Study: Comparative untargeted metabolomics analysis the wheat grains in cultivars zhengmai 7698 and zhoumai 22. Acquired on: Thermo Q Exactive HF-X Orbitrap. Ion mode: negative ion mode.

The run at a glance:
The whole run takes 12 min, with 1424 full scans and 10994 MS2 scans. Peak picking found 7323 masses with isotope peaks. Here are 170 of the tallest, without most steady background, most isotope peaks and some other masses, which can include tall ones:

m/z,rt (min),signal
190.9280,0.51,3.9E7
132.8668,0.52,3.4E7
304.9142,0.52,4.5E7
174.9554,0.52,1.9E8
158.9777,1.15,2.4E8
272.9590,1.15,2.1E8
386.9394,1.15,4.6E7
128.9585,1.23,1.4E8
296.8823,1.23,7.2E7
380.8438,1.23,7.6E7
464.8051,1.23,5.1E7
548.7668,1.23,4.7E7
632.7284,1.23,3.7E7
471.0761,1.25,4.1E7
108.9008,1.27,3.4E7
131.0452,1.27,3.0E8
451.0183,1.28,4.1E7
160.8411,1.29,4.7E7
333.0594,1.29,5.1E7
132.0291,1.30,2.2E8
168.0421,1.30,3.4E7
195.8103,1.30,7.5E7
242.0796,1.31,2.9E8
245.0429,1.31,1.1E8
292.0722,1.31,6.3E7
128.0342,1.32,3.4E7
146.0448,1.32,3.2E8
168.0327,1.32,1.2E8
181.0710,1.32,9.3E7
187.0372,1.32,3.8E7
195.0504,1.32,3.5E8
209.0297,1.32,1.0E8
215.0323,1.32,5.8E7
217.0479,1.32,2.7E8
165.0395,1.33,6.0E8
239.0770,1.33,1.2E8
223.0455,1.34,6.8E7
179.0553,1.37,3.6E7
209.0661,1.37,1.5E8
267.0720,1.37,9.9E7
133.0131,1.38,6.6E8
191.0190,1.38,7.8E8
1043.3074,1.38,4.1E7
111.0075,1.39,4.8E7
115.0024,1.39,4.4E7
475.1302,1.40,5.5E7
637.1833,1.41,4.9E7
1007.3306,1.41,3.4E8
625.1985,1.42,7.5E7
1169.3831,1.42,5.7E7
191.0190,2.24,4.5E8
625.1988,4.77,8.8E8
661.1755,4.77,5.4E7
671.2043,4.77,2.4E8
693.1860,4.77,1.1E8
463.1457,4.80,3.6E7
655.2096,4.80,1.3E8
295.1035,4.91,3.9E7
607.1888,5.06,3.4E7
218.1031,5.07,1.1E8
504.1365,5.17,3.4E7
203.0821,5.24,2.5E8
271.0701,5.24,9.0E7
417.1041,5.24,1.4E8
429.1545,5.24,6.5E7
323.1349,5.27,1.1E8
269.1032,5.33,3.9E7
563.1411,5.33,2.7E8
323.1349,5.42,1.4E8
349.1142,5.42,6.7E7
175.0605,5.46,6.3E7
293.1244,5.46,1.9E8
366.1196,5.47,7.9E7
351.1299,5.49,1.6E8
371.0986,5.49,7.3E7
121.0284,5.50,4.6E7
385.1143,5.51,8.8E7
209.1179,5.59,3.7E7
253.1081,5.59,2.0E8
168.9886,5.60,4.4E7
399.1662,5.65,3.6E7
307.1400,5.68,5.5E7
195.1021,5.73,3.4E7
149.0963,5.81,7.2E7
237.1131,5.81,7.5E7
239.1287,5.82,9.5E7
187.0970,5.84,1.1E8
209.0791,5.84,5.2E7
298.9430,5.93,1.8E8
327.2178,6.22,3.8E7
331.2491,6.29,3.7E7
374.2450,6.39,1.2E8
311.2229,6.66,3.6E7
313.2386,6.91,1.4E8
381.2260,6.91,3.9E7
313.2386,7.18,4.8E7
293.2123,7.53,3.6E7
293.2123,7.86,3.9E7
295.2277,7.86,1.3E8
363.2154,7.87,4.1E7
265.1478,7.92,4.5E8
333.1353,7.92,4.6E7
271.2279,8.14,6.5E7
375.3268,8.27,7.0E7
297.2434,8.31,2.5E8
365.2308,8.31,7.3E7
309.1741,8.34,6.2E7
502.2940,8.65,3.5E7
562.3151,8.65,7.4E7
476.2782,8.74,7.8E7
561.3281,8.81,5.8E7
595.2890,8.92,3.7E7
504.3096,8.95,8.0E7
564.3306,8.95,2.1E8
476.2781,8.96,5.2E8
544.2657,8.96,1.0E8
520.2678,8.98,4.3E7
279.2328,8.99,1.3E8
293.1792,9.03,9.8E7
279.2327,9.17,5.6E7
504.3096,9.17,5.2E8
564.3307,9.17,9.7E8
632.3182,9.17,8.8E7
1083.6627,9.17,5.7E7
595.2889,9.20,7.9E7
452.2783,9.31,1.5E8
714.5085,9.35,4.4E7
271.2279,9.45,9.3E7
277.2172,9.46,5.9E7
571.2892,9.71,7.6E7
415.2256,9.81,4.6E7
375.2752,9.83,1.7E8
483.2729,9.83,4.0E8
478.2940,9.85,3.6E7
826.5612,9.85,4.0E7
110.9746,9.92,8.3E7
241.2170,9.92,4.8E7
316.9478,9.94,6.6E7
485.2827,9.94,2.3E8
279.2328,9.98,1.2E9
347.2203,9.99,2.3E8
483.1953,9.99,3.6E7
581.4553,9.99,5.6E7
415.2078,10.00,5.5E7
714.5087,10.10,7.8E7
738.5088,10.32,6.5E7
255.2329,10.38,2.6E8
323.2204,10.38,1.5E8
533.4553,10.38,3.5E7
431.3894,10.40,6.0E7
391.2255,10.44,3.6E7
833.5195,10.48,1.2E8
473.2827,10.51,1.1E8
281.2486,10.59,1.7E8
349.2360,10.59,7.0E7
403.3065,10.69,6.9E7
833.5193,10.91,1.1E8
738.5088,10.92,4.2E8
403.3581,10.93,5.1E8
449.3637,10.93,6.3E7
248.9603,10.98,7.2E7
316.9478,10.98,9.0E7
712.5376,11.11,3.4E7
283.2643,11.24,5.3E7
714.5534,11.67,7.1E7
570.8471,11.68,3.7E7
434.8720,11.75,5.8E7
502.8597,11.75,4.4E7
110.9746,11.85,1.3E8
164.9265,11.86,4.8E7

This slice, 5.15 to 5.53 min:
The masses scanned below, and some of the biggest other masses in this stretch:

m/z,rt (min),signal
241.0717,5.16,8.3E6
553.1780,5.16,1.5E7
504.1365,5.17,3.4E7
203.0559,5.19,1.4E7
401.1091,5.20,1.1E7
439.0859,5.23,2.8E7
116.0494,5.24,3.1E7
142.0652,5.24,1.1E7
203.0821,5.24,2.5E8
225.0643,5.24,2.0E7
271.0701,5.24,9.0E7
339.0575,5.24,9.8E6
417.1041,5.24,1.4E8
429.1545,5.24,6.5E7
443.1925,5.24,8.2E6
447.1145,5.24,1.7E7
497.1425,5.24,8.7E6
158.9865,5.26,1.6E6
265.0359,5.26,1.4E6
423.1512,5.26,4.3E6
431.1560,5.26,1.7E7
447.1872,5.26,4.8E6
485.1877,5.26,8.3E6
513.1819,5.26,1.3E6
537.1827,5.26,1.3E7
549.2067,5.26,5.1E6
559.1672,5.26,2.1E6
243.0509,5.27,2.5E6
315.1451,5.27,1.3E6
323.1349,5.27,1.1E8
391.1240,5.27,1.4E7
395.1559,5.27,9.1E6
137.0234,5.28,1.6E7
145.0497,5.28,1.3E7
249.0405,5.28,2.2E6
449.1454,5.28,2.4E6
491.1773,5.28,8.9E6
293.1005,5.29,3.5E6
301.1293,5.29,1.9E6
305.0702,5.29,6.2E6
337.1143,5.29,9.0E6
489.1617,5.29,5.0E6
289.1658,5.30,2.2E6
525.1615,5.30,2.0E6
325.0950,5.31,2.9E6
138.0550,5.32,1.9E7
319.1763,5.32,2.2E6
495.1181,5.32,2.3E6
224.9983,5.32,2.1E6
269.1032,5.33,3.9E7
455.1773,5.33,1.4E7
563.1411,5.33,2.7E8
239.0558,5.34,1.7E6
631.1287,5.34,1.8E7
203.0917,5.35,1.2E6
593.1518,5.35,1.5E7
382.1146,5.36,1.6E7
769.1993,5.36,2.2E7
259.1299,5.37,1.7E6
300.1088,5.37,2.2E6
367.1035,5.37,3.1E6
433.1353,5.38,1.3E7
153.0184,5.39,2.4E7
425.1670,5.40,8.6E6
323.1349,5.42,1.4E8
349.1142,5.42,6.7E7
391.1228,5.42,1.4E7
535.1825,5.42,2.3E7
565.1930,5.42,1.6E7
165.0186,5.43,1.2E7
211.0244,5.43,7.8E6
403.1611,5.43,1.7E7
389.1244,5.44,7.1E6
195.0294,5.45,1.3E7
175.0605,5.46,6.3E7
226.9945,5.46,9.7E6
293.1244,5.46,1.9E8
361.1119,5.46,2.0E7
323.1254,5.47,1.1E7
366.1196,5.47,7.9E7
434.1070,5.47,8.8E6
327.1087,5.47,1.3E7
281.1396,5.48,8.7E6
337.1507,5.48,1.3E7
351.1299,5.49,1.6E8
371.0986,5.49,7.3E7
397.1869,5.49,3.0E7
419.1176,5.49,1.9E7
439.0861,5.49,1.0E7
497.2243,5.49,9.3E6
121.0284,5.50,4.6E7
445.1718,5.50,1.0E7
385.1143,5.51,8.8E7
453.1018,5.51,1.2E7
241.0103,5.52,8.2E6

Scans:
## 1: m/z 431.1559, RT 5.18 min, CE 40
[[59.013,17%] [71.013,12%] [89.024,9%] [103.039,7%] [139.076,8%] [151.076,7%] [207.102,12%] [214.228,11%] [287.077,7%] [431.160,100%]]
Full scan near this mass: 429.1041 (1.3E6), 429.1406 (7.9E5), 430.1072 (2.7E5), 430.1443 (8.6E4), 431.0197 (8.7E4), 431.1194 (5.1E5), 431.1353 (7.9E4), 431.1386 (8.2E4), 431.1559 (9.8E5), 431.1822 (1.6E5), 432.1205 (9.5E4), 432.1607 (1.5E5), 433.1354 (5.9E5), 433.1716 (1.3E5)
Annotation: No confident match or formula.

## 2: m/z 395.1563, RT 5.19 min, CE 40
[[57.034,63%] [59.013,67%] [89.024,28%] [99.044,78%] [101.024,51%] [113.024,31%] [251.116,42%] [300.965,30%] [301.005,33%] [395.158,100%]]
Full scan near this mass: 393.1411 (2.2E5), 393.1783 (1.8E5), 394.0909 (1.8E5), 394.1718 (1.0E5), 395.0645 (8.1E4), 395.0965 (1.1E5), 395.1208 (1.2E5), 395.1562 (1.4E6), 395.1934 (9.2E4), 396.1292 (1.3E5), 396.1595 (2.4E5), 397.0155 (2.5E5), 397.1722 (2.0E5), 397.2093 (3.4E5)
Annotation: No annotation.

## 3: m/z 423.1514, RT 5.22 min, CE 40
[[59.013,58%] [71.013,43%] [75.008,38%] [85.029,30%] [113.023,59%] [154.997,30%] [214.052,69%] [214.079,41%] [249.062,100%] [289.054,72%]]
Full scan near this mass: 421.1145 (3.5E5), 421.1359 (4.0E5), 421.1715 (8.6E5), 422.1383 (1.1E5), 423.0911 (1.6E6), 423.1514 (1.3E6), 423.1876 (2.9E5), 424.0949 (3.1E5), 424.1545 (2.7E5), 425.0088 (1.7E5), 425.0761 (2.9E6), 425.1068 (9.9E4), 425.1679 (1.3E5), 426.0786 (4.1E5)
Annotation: Candidate ion formulas, none certain: C18H23N4O8-, score 0.38. The spectrum may be mixed.

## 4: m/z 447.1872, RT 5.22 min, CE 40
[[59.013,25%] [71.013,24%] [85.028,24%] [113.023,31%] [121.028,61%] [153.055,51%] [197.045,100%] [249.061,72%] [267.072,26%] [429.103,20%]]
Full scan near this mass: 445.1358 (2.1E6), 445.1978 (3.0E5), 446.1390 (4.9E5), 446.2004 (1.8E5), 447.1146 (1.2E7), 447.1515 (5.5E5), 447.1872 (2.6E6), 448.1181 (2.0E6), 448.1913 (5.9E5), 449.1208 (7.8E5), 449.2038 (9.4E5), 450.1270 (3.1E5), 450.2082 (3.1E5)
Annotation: Likely formula C19H30O9 ([M+HCOO]-, ion C20H31O11-). The spectrum may be mixed.
Peak assignments: m/z 59.013 C2H3O2-; m/z 71.013 C3H3O2-; m/z 85.028 C4H5O2-; m/z 113.023 C5H5O3-; m/z 121.028 C7H5O2-; m/z 153.055 C8H9O3-; m/z 197.045 C9H9O5-

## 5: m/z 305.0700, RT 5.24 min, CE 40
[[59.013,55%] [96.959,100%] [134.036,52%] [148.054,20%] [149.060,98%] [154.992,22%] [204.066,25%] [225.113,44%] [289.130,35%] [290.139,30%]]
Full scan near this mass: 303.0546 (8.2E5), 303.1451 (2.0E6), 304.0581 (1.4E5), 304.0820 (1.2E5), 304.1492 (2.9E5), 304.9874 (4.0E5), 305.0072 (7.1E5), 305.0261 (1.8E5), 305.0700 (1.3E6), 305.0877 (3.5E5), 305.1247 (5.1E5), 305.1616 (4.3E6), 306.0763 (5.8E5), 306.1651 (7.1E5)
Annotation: Not annotated. The spectrum may be mixed.

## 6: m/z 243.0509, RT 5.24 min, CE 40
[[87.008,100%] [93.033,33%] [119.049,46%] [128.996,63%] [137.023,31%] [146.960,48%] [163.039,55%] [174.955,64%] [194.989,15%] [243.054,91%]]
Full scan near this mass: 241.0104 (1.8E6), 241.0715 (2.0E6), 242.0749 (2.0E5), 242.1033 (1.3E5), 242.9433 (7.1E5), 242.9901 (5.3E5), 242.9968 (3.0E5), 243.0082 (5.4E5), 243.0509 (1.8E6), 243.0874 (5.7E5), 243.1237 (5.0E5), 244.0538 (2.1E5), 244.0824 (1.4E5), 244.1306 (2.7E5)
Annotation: Unknown. The spectrum may be mixed.

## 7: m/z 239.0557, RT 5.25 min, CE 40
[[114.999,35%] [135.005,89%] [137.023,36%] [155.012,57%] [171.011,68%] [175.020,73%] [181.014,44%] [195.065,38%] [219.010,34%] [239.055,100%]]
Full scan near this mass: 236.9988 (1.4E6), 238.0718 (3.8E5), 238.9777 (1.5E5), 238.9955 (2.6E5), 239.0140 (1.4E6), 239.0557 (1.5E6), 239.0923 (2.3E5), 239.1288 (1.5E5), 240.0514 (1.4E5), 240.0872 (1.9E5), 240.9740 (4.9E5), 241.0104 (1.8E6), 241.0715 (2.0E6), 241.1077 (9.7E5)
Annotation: Tentative composition C11H11O6-. The spectrum may be mixed.

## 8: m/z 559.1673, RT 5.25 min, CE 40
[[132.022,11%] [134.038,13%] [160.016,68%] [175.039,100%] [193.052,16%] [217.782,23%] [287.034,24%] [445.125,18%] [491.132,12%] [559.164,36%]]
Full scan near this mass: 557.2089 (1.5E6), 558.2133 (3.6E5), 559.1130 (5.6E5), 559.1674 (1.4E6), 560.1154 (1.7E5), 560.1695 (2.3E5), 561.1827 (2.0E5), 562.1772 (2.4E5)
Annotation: Likely formula C24H32O15 ([M-H]-, ion C24H31O15-). Class: Cinnamic acids and derivatives.
Peak assignments: m/z 175.039 C10H7O3-; m/z 559.164 precursor

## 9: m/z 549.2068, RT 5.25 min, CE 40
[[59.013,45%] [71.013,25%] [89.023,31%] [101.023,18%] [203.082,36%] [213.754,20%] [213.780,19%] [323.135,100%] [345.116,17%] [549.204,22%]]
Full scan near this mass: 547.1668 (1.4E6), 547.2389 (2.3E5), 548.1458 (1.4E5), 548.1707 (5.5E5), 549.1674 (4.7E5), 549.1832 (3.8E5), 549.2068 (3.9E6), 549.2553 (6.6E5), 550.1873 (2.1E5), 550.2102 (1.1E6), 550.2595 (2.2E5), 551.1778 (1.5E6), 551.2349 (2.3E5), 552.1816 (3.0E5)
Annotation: Not annotated.

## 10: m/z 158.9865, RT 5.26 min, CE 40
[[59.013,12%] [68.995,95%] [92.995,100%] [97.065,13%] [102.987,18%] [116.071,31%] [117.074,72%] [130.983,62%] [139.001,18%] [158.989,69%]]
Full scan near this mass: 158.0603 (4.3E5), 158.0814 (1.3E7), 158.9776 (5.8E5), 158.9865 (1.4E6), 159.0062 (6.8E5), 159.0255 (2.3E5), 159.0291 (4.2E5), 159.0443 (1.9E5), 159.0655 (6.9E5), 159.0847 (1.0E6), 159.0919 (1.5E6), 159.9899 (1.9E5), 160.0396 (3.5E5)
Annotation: No confident match or formula. The spectrum may be mixed.

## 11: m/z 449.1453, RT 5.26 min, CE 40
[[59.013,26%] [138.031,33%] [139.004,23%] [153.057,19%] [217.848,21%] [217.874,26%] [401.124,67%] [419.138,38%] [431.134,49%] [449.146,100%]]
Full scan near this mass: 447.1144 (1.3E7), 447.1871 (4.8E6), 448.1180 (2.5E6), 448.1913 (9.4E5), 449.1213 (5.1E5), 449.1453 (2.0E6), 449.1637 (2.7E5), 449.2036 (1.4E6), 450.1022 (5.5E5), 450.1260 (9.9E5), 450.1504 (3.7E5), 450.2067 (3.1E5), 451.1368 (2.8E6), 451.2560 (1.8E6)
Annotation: Not annotated. The spectrum may be mixed.

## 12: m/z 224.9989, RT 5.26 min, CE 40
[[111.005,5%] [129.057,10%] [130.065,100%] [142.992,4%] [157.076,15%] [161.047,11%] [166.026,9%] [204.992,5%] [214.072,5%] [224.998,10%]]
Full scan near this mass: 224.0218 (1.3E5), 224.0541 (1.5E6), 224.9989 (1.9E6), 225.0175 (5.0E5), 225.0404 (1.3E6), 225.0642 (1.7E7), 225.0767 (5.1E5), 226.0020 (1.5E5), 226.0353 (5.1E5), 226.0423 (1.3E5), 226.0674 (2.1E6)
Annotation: Unassigned. The spectrum may be mixed.

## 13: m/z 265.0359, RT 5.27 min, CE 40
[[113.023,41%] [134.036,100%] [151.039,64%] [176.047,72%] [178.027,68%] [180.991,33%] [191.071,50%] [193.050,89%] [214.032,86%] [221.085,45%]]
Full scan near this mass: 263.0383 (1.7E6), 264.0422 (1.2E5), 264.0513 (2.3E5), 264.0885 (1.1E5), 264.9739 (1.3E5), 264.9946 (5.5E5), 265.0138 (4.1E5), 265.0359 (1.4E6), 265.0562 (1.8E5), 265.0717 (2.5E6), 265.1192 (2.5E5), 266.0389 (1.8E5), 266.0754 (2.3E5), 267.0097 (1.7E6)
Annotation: Ion formula C12H9O7-; adduct and structure open.
Peak assignments: m/z 113.023 C5H5O3-; m/z 134.036 C8H6O2-•; m/z 151.039 C8H7O3-; m/z 176.047 C10H8O3-•; m/z 178.027 C9H6O4-•; m/z 193.050 C10H9O4-

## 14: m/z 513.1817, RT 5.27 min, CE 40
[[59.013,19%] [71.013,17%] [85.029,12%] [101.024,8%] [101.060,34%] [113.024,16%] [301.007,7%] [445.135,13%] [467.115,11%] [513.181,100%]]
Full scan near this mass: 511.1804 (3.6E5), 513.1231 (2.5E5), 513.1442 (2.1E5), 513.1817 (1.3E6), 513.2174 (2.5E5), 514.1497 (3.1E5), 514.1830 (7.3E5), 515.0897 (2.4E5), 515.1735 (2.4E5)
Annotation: Not annotated.

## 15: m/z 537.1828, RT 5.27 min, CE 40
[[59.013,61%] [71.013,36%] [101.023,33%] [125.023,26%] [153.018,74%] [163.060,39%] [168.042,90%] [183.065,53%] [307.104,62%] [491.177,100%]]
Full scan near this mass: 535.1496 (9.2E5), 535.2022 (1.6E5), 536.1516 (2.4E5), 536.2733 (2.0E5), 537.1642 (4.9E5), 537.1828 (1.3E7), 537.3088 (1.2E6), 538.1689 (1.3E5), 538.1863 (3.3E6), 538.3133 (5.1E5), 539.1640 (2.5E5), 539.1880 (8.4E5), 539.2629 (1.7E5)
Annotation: Ion formula C22H33O15-; adduct and structure open. Class: Organooxygen compounds.
Peak assignments: m/z 59.013 C2H3O2-; m/z 71.013 C3H3O2-; m/z 101.023 C4H5O3-; m/z 125.023 C6H5O3-; m/z 153.018 C7H5O4-; m/z 163.060 C6H11O5-; m/z 168.042 C8H8O4-•; m/z 183.065 C9H11O4-

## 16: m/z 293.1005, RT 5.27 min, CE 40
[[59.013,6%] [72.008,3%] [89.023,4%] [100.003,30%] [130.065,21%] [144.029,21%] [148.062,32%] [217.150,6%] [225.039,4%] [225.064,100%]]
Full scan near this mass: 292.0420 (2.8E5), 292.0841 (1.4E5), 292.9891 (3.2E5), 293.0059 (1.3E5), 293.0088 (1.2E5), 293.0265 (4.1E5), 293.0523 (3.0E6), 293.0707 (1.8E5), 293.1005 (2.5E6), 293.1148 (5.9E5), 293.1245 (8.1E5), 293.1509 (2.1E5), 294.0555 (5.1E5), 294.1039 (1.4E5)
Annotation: Tentative composition C11H13N6O4-. The spectrum may be mixed.
Peak assignments: m/z 59.013 C2H3O2-; m/z 89.023 C3H5O3-; m/z 100.003 C3H2NO3-; m/z 144.029 C5H6NO4-; m/z 148.062 C6H6N5-

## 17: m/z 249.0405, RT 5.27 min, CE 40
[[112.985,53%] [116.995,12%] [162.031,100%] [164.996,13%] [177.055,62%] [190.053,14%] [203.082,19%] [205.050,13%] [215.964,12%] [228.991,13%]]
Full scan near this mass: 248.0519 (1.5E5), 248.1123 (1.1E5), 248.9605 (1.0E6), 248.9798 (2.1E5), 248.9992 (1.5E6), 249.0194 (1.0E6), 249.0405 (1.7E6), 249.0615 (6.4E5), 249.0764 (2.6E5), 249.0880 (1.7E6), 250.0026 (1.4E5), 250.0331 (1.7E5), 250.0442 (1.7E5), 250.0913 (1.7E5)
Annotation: Likely formula C12H10O6 ([M-H]-, ion C12H9O6-).
Peak assignments: m/z 162.031 C9H6O3-•; m/z 177.055 C10H9O3-; m/z 205.050 C11H9O4-

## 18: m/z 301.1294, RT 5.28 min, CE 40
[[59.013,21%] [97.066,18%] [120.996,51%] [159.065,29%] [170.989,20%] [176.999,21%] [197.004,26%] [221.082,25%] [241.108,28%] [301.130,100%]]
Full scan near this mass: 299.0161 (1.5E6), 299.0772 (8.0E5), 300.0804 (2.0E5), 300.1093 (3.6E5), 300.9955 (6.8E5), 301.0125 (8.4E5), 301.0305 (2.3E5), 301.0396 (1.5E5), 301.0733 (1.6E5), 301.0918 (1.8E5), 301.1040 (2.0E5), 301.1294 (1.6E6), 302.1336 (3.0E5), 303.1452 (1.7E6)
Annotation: Neutral losses: C2H4O2 to 241.108. The spectrum may be mixed.

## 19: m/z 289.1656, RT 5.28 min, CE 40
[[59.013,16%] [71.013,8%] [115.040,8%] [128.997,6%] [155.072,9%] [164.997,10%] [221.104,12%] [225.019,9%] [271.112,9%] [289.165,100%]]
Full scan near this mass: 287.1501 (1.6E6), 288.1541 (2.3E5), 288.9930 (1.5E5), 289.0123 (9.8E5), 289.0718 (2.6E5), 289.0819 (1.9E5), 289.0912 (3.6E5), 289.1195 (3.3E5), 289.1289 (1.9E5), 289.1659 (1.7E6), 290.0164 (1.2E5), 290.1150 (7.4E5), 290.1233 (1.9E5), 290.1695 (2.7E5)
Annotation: Tentative composition C14H25O6-. The spectrum may be mixed.

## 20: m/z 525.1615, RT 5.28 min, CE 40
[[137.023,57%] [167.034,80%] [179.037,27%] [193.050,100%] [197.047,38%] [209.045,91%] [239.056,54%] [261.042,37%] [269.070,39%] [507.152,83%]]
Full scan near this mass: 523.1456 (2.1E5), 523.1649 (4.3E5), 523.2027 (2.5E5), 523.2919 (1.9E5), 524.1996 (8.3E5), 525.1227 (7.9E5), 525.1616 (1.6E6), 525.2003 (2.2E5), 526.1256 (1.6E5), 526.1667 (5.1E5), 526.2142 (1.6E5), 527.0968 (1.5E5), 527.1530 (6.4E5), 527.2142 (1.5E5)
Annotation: Ion formula C24H29O13-; adduct and structure open. This scan alone may not settle the call.

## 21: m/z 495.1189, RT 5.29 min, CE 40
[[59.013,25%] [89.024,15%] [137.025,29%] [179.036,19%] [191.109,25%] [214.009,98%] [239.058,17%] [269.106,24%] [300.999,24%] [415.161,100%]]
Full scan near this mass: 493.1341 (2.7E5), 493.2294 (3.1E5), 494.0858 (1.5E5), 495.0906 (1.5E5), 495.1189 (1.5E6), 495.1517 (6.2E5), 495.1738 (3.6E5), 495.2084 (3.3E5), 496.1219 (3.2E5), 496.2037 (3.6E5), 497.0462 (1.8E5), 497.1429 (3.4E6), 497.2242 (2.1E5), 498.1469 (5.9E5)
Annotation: No confident match or formula. The spectrum may be mixed.

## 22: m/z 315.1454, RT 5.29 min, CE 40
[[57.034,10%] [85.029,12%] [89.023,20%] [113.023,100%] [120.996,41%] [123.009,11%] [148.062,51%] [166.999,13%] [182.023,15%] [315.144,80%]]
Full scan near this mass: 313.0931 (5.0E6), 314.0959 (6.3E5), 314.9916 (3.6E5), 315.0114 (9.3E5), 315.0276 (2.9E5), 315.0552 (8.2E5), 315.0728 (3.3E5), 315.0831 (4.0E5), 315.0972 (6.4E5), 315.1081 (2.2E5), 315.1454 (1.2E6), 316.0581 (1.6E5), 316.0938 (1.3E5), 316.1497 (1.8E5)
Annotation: No annotation. The spectrum may be mixed.

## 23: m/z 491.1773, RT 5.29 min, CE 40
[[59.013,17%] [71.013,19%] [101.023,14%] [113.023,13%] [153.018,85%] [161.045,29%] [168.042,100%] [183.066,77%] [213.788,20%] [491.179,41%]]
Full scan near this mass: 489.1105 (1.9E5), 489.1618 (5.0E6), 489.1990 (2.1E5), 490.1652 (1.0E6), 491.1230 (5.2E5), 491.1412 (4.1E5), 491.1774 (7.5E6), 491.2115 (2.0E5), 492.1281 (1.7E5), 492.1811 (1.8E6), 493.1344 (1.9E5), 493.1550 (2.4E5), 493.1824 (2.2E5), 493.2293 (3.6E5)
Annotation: Ion formula C21H31O13-; adduct and structure open.
Peak assignments: m/z 59.013 C2H3O2-; m/z 71.013 C3H3O2-; m/z 101.023 C4H5O3-; m/z 113.023 C5H5O3-; m/z 153.018 C7H5O4-; m/z 161.045 C6H9O5-; m/z 168.042 C8H8O4-•; m/z 183.066 C9H11O4-; m/z 491.179 precursor

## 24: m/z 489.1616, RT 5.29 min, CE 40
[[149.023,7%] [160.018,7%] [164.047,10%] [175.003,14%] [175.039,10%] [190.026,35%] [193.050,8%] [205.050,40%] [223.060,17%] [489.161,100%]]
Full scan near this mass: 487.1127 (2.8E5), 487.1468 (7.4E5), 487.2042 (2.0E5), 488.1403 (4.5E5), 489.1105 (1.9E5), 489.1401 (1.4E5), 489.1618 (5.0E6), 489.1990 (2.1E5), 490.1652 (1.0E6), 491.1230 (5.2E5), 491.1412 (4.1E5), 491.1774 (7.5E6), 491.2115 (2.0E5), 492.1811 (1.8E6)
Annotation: No annotation.

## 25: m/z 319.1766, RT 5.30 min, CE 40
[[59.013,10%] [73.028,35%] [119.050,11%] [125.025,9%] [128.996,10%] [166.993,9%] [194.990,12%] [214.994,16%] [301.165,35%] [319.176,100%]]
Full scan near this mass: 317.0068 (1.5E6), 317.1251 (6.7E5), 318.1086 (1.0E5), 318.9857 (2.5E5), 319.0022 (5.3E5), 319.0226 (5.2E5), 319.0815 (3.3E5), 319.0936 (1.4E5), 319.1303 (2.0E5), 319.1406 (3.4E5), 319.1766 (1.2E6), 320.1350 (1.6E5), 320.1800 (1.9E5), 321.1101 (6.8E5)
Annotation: No annotation. The spectrum may be mixed.

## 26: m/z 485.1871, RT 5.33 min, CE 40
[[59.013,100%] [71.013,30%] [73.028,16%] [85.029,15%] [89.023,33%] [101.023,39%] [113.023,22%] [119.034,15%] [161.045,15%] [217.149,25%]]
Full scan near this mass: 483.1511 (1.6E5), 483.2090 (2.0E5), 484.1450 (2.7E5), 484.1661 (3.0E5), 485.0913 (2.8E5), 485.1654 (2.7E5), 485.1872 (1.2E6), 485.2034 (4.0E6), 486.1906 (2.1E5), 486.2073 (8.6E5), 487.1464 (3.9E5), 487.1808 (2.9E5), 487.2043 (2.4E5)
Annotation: Ion formula C19H33O14-; adduct and structure open.
Peak assignments: m/z 59.013 C2H3O2-; m/z 71.013 C3H3O2-; m/z 73.028 C3H5O2-; m/z 85.029 C4H5O2-; m/z 89.023 C3H5O3-; m/z 101.023 C4H5O3-; m/z 113.023 C5H5O3-; m/z 119.034 C4H7O4-

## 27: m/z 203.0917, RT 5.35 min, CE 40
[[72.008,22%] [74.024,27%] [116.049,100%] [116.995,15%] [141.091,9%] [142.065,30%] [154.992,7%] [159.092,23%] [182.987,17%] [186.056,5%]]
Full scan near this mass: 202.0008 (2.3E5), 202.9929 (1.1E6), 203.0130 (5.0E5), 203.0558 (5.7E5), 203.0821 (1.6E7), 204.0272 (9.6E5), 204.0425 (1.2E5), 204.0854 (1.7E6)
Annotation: Unassigned. The spectrum may be mixed.

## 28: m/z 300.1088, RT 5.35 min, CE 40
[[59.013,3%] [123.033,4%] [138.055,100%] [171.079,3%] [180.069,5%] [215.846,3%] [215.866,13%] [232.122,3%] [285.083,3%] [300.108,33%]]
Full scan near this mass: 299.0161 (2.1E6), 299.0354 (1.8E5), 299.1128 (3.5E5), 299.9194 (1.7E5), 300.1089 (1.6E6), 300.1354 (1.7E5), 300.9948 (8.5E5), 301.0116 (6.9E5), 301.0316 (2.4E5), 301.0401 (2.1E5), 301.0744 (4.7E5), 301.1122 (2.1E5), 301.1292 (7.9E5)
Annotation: Candidate ion formulas, none certain: C13H18NO7-, score 0.86. Top candidate: [M-H]- of C13H19NO7. Neutral losses: C6H10O5 to 138.055.

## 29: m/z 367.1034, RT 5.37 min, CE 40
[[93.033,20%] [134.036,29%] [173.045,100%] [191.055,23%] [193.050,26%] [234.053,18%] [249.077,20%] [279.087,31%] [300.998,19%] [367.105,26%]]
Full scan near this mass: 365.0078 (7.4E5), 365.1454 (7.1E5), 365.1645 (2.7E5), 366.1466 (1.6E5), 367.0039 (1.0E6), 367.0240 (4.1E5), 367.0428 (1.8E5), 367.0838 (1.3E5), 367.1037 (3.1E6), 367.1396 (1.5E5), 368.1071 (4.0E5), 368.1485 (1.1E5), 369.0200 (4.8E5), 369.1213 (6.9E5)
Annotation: Ion formula C17H19O9-; adduct and structure open.
Peak assignments: m/z 93.033 C6H5O-; m/z 134.036 C8H6O2-•; m/z 173.045 C7H9O5-; m/z 191.055 C7H11O6-; m/z 193.050 C10H9O4-; m/z 367.105 precursor

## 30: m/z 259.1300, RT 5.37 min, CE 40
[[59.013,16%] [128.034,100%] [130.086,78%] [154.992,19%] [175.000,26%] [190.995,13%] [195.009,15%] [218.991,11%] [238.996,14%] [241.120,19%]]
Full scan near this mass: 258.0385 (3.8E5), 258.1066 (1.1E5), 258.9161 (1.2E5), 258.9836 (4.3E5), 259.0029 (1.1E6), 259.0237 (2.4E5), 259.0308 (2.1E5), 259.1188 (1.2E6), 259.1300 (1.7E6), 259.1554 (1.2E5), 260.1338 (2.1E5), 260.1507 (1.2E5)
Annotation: Ion formula C11H19N2O5-; adduct and structure open. Class: Carboxylic acids and derivatives.
Peak assignments: m/z 59.013 C2H3O2-; m/z 128.034 C5H6NO3-; m/z 130.086 C6H12NO2-

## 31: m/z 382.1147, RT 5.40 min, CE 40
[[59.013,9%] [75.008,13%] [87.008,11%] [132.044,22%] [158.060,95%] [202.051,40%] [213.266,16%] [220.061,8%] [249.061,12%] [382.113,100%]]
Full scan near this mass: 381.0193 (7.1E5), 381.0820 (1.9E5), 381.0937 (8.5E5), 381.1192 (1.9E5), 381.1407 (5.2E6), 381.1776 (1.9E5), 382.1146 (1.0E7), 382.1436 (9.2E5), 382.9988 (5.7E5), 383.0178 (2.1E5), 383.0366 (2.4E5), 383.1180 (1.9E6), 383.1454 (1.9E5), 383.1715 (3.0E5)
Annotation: Likely formula C17H21NO9 ([M-H]-, ion C17H20NO9-).
Peak assignments: m/z 59.013 C2H3O2-; m/z 75.008 C2H3O3-; m/z 87.008 C3H3O3-; m/z 132.044 C8H6NO-; m/z 158.060 C10H8NO-; m/z 249.061 C12H11NO5-•; m/z 382.113 precursor
Structure candidates for C17H21NO9 [M-H]-, most likely first: O=C(O)C(Cc1c[nH]c2ccc(O)cc12)OC1OC(CO)C(O)C(O)C1O (in silico), p=9%; O=C(O)C(CC1C(=O)Nc2ccccc21)OC1OC(CO)C(O)C(O)C1O (in silico), p=3%; other, p=88%

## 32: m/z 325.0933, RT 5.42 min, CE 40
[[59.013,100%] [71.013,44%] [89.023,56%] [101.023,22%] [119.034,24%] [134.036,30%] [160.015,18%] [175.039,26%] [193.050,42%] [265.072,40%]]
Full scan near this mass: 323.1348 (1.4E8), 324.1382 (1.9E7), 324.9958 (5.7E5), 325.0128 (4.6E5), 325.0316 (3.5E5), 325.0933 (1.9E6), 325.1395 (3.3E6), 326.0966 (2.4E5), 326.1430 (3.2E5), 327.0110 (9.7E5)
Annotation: Ion formula C15H17O8-; adduct and structure open. Possibly formed in the source.
Peak assignments: m/z 59.013 C2H3O2-; m/z 71.013 C3H3O2-; m/z 89.023 C3H5O3-; m/z 101.023 C4H5O3-; m/z 119.034 C4H7O4-; m/z 134.036 C8H6O2-•; m/z 175.039 C10H7O3-; m/z 193.050 C10H9O4-

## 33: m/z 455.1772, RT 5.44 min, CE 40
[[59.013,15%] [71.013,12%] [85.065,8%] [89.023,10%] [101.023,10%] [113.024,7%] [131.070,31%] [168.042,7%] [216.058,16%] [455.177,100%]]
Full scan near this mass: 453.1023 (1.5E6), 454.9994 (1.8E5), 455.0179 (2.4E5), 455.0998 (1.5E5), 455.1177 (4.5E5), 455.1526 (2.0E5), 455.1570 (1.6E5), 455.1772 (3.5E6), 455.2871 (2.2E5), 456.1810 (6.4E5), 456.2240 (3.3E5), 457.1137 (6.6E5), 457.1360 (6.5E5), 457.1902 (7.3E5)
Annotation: Neutral losses: C12H20O10 to 131.070.

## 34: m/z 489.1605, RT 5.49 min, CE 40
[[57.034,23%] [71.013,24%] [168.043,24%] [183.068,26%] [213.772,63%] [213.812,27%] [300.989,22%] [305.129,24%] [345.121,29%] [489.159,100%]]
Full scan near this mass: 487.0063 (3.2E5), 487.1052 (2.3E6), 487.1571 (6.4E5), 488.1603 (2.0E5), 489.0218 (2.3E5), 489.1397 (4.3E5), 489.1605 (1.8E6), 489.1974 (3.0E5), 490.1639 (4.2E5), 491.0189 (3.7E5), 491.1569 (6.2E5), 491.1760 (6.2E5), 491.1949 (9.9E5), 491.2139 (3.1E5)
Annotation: Tentative composition C21H29O13-.

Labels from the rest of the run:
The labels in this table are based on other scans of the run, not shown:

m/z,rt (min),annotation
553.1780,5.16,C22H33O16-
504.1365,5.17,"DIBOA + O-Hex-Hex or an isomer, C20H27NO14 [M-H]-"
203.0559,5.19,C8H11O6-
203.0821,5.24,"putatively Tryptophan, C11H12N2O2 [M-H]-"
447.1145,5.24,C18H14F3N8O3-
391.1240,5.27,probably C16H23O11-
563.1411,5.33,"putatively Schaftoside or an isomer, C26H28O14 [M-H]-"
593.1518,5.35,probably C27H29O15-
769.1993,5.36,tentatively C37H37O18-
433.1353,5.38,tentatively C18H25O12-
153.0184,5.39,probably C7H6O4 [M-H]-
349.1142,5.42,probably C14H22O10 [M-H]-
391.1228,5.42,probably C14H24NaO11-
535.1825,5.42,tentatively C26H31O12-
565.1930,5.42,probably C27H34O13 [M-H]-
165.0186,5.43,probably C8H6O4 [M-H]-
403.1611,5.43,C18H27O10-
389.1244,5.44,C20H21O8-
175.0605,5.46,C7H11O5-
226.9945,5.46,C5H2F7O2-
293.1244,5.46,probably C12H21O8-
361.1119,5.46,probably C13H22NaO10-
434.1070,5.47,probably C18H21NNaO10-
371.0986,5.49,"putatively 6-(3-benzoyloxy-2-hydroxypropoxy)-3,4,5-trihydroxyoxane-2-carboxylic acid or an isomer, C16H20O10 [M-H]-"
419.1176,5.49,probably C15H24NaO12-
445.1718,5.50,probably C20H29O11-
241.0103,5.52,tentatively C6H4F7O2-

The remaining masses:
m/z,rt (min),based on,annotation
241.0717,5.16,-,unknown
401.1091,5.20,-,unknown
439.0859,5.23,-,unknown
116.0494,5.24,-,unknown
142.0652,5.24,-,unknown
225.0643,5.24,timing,probably [M+Na-2H]- of the molecule that gives 203.0821 (putatively Tryptophan)
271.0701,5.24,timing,probably [M-H+HCOONa]- of the molecule that gives 203.0821 (putatively Tryptophan)
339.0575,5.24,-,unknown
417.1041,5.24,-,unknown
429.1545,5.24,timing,probably [2M+Na-2H]- of the molecule that gives 203.0821 (putatively Tryptophan)
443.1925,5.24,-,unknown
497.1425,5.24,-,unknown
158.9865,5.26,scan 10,unknown
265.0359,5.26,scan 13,C12H9O7-
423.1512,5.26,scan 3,unknown
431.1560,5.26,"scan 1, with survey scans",probably an isotope peak of 429.1545
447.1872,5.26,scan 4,probably C19H30O9 [M+HCOO]- (the spectrum may be mixed)
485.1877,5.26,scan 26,C19H33O14-
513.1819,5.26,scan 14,unknown
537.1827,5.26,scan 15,C22H33O15-
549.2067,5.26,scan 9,unknown
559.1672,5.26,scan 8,probably C24H32O15 [M-H]-
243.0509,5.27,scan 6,unknown
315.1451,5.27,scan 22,unknown
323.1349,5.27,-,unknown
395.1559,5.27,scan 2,unknown
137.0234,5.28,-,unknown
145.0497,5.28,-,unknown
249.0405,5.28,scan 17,probably C12H10O6 [M-H]-
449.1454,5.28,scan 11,unknown
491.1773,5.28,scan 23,C21H31O13-
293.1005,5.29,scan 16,tentatively C11H13N6O4- (the spectrum may be mixed)
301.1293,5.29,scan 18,unknown
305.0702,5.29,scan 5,unknown
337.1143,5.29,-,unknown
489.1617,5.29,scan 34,tentatively C21H29O13-
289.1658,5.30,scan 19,tentatively C14H25O6- (the spectrum may be mixed)
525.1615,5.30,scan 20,probably C24H29O13-
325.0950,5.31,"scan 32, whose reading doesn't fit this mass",unknown
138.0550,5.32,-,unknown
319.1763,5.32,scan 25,unknown
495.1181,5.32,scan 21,unknown
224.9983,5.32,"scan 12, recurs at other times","unknown (perhaps background, or a peak's tail)"
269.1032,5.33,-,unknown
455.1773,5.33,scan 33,unknown
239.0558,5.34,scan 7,tentatively C11H11O6- (the spectrum may be mixed)
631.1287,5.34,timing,probably [M-H+HCOONa]- of the molecule that gives 563.1411 (putatively Schaftoside or an isomer)
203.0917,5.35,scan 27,unknown
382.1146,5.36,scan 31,probably C17H21NO9 [M-H]-
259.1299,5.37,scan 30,C11H19N2O5-
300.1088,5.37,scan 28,unknown
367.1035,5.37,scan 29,C17H19O9-
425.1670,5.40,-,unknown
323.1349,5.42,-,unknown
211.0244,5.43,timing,probably [M+HCOO]- of the molecule that gives 165.0186 (C8H6O4)
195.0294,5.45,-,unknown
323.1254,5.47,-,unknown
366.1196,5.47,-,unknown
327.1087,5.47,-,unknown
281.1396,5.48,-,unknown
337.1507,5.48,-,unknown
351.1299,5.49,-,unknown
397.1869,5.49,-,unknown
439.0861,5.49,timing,probably [M-H+HCOONa]- of the molecule that gives 371.0986 (C16H20O10)
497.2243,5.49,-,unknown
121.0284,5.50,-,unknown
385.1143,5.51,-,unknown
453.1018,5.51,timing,probably [M-H+CH3COONa]- of the molecule that gives 371.0986 (C16H20O10)

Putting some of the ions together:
- At 5.24 min, 4 masses probably come from one molecule, putatively Tryptophan (C11H12N2O2): 203.0821 [M-H]-, 225.0643 [M+Na-2H]-, 271.0701 [M-H+HCOONa]- and 429.1545 [2M+Na-2H]-.
- At 5.33 min, 2 masses probably come from one molecule, putatively Schaftoside or an isomer (C26H28O14): 563.1411 [M-H]- and 631.1287 [M-H+HCOONa]-.
- At 5.43 min, 2 masses probably come from one molecule, C8H6O4: 165.0186 [M-H]- and 211.0244 [M+HCOO]-.
- At 5.49 min, 3 masses probably come from one molecule, putatively 6-(3-benzoyloxy-2-hydroxypropoxy)-3,4,5-trihydroxyoxane-2-carboxylic acid or an isomer (C16H20O10): 371.0986 [M-H]-, 439.0861 [M-H+HCOONa]- and 453.1018 [M-H+CH3COONa]-.